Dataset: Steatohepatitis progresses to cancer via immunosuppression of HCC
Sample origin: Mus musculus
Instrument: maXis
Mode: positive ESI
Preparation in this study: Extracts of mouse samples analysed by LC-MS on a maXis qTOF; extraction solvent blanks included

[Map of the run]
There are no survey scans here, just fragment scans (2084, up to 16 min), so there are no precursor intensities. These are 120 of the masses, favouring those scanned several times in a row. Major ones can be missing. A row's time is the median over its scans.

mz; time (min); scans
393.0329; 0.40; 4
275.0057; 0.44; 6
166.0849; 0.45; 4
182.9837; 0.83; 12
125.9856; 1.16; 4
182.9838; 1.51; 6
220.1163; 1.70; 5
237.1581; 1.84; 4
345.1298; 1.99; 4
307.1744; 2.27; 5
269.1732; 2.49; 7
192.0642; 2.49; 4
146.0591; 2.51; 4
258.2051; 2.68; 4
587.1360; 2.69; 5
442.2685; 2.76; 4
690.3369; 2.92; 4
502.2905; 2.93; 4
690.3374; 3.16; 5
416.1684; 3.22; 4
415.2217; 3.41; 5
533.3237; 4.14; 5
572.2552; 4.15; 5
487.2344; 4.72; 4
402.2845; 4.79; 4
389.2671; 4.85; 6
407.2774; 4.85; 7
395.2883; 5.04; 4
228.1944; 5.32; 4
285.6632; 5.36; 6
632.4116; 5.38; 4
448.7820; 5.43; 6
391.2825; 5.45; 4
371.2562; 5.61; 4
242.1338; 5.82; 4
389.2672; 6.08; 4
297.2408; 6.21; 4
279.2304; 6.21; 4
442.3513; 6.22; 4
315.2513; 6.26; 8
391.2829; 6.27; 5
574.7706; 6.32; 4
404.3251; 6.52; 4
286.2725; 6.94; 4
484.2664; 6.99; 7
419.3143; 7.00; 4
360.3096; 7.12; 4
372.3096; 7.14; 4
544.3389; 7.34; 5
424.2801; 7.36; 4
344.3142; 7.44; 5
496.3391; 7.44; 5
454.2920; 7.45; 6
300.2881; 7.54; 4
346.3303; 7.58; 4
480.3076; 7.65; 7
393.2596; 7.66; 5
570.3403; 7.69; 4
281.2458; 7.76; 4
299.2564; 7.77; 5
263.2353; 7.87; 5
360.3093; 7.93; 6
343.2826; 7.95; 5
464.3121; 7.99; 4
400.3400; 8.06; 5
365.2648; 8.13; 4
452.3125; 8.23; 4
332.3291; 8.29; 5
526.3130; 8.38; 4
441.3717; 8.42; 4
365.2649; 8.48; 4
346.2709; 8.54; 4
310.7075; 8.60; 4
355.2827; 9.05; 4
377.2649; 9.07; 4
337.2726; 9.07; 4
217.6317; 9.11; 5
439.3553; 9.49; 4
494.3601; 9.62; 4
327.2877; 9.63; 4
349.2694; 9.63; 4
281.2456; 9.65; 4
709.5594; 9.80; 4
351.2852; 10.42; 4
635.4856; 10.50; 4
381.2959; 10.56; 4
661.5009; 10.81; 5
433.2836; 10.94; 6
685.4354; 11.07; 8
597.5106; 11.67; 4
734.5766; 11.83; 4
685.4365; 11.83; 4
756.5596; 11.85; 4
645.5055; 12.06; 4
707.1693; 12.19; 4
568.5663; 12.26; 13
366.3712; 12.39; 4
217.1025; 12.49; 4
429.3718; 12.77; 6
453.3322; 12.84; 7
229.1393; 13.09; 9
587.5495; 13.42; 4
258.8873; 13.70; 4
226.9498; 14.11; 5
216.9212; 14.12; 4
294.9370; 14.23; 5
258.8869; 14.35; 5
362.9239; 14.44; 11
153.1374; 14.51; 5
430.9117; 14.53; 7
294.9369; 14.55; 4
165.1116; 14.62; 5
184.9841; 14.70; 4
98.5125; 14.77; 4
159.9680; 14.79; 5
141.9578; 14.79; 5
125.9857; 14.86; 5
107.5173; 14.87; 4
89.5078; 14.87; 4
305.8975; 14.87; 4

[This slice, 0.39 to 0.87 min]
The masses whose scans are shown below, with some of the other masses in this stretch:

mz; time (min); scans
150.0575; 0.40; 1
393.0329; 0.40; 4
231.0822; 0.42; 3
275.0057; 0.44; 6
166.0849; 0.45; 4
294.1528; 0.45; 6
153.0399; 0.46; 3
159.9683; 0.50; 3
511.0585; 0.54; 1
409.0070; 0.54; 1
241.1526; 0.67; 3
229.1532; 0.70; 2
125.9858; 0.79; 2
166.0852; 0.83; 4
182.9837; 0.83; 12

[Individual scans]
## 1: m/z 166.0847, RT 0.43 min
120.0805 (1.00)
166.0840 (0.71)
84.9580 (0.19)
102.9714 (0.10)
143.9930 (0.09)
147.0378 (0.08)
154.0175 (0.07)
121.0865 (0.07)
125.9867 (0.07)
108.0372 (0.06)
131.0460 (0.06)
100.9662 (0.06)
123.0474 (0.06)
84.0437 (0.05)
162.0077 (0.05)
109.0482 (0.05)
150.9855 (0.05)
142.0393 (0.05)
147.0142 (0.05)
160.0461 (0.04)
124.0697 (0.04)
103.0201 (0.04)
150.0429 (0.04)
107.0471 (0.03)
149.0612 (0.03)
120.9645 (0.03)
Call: Neutral losses: CH2O2 to 120.0805. Small ions: 120.0805 C8H10N+, 84.0437 C4H6NO+. Often a marker: 120.0805 (phenylalanine immonium); isomers are possible. Tentative formulas, best first: C9H12NO2+ 0.14. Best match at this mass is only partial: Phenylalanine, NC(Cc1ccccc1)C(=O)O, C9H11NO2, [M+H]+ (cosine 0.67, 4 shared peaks).

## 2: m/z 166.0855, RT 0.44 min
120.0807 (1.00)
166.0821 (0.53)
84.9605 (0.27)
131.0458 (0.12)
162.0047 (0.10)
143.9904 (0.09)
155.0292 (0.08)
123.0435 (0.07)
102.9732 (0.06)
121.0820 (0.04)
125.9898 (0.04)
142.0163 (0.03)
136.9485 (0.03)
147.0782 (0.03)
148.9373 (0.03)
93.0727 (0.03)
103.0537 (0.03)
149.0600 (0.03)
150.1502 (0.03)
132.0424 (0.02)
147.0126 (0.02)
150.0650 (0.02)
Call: Neutral losses: CH2O2 to 120.0807. Small ions: 120.0807 C8H10N+. Often a marker: 120.0807 (phenylalanine immonium); isomers are possible. Tentative formulas, best first: C9H12NO2+ 0.34. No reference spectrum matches.

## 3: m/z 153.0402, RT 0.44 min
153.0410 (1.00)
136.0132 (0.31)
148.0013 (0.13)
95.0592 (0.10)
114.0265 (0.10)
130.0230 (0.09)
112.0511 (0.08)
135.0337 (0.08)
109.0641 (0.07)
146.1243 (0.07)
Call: Tentatively Oxypurinol, O=c1nc2[nH][nH]cc-2c(=O)[nH]1 (C5H4N4O2, [M+H]+).

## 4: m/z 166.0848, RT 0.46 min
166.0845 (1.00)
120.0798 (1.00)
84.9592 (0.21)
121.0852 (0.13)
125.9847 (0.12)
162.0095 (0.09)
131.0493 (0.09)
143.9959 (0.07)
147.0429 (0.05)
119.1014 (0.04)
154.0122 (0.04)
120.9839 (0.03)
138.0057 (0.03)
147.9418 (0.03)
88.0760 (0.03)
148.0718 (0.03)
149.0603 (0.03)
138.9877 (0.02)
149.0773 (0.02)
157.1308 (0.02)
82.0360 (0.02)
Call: Neutral losses: CH2O2 to 120.0798. Tentative formulas, best first: C9H12NO2+ 0.71. The first would be C9H11NO2 as [M+H]+. If C9H12NO2+: fragment formulas: 131.0493 C9H7O+, 120.0798 C8H10N+. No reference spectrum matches.

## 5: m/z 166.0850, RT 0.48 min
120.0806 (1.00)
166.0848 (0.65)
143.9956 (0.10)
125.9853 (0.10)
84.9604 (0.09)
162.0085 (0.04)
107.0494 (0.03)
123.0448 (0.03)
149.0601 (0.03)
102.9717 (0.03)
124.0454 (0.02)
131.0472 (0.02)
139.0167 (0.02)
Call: Likely formula C9H11NO2 ([M+H]+, ion C9H12NO2+). A better scan would help confirm this. Confidence 0.82.
Chance of each structure: Phenylalanine, NC(Cc1ccccc1)C(=O)O as [M+H]+ (0.08); Cinnamic acid, O=C(O)C=Cc1ccccc1 as [M+NH4]+ (0.07); not listed (0.85)
Peak assignments: 166.0848 = C9H12NO2+ precursor; 120.0806 = C8H10N+ (CH2O2 lost)

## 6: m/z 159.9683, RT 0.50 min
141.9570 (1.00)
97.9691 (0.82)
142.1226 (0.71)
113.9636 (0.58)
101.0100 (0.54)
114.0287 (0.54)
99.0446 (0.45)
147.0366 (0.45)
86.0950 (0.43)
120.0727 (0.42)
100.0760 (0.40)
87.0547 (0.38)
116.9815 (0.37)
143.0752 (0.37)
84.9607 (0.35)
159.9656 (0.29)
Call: Best ion formula, uncertain: C4H2NO4S+. A better scan would help confirm this.

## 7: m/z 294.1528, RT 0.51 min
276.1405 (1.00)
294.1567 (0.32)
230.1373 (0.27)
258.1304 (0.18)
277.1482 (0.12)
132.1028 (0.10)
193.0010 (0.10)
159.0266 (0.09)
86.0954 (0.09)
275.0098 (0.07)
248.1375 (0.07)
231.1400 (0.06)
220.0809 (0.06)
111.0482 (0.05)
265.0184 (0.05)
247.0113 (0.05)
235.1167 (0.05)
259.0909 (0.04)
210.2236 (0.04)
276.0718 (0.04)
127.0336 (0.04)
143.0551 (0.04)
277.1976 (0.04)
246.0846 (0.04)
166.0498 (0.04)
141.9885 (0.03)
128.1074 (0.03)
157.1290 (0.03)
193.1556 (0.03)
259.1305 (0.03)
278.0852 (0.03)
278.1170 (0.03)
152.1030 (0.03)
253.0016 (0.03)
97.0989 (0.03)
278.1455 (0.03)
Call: Likely formula C12H23NO7 ([M+H]+, ion C12H24NO7+).

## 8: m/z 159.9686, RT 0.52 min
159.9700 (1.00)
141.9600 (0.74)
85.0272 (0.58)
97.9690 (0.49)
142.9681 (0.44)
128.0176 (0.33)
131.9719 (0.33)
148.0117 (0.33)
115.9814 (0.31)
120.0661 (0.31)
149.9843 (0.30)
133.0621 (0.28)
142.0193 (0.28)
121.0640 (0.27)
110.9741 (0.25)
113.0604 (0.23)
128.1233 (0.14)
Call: Best ion formula, uncertain: C4H2NO4S+. A better scan would help confirm this.

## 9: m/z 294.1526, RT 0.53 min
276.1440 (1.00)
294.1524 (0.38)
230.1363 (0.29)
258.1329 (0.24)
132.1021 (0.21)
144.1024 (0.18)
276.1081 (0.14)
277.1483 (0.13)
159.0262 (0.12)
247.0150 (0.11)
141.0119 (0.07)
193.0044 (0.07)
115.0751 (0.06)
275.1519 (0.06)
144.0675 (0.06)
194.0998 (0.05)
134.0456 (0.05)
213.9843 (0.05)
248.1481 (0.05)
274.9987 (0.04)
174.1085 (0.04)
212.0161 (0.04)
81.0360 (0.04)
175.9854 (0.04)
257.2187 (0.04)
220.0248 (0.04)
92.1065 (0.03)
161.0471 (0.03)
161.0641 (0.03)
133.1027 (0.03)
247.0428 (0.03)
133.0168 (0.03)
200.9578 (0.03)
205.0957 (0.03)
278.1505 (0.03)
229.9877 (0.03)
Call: Likely formula C12H23NO7 ([M+H]+, ion C12H24NO7+). Confidence 0.77.
Peak assignments: 294.1524 = C12H24NO7+ precursor; 276.1440 = C12H22NO6+ (H2O lost); 258.1329 = C12H20NO5+ (2 H2O lost); 248.1481 = C11H22NO5+ (CH2O2 lost); 144.1024 = C7H14NO2+; 134.0456 = C4H8NO4+; 132.1021 = C6H14NO2+; 115.0751 = C6H11O2+

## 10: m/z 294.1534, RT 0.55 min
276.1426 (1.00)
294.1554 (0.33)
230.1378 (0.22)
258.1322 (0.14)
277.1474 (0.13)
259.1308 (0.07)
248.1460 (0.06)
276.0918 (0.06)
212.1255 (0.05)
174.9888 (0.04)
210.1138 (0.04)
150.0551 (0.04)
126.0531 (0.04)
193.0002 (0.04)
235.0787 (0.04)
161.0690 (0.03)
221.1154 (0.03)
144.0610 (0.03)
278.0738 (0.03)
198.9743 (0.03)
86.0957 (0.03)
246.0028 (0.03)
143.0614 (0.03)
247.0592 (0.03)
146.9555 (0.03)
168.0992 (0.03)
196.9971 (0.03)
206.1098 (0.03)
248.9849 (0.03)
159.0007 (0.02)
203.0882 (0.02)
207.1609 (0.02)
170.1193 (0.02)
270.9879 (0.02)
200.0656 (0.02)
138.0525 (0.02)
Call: Likely formula C12H23NO7 ([M+H]+, ion C12H24NO7+). Confidence 0.80.
Peak assignments: 294.1554 = C12H24NO7+ precursor; 276.1426 = C12H22NO6+ (H2O lost); 258.1322 = C12H20NO5+ (2 H2O lost); 230.1378 = C11H20NO4+ (CH2O2 + H2O lost); 150.0551 = C8H8NO2+

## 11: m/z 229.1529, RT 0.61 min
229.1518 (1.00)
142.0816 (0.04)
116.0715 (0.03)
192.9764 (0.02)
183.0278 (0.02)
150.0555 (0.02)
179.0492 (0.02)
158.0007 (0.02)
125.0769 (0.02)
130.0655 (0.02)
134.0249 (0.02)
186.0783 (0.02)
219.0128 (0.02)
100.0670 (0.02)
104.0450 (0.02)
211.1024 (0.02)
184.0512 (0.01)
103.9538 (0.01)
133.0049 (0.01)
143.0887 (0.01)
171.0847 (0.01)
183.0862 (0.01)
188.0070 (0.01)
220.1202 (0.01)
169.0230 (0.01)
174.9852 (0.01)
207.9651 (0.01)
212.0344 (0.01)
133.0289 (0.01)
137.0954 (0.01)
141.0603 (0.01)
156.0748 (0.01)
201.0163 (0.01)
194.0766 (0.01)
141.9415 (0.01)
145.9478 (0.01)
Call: No confident formula. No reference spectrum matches.

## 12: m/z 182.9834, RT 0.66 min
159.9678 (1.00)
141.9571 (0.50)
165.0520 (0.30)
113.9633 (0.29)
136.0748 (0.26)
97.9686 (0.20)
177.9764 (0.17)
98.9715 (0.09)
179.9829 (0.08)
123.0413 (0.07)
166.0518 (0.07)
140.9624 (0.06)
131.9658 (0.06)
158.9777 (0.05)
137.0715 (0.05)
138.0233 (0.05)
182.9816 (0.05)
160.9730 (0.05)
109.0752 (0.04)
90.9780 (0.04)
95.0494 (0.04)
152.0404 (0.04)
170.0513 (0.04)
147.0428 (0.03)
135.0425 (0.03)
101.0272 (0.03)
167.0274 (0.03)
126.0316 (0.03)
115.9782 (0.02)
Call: Likely inorganic or metal-containing ion. Confidence 0.80.

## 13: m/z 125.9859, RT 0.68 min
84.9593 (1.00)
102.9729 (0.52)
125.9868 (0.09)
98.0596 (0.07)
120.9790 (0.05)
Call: Probably not a sample metabolite as such: calcium adduct ion, CaC3H4NO2+. Confidence 0.65.

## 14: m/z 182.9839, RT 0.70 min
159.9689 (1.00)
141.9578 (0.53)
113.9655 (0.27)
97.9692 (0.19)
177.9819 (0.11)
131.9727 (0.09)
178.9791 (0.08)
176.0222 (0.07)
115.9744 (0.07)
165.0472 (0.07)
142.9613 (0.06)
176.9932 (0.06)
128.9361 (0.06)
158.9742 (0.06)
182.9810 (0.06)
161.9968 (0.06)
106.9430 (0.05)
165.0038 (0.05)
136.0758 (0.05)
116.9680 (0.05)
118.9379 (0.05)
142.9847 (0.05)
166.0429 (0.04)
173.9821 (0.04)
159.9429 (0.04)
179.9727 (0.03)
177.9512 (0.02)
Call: Likely inorganic or metal-containing ion. Confidence 0.80.

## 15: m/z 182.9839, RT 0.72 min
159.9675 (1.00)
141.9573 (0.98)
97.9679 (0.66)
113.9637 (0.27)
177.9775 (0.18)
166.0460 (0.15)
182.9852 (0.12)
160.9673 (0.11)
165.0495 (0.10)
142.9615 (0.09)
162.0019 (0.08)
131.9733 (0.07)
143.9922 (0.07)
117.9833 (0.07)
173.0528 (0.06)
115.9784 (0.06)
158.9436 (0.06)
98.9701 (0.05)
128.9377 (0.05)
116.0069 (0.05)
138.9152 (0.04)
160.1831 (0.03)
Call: Likely inorganic or metal-containing ion. Confidence 0.80.

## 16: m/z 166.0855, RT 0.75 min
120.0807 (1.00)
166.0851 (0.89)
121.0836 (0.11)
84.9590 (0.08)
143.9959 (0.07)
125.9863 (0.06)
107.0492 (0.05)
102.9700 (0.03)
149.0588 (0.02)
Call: Ion formula C9H12NO2+; adduct and structure open. A better scan would help confirm this. Confidence 0.97.
Chance of each structure: Cinnamic acid, O=C(O)C=Cc1ccccc1 as [M+NH4]+ (0.23); Phenylalanine, NC(Cc1ccccc1)C(=O)O as [M+H]+ (0.10); not listed (0.67)
Peak assignments: 166.0851 = C9H12NO2+ precursor; 120.0807 = C8H10N+ (CH2O2 lost); 107.0492 = C7H7O+ (C2H5NO lost)

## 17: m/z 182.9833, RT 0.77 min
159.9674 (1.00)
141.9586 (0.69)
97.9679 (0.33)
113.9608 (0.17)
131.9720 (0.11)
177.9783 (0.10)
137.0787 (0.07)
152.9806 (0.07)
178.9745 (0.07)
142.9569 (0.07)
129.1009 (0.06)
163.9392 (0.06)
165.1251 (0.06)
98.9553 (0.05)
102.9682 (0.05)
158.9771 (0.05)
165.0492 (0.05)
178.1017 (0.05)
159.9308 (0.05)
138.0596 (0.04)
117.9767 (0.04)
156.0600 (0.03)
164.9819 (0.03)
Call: Likely inorganic or metal-containing ion. Confidence 0.80.

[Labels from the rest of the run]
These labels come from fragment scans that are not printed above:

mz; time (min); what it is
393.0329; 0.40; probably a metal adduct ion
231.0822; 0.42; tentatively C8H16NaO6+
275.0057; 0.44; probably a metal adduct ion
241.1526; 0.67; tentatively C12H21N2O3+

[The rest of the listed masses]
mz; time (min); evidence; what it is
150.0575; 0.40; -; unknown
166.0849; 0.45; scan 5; probably C9H11NO2 [M+H]+
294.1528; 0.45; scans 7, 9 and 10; probably C12H23NO7 [M+H]+
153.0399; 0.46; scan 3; tentatively Oxypurinol, C5H4N4O2 [M+H]+
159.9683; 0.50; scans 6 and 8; tentatively C4H2NO4S+
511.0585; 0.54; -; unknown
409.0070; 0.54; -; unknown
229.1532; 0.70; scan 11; unknown
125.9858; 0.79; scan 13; probably a calcium adduct ion
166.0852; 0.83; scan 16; probably C9H12NO2+
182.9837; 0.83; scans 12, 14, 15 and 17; probably an inorganic or metal-containing ion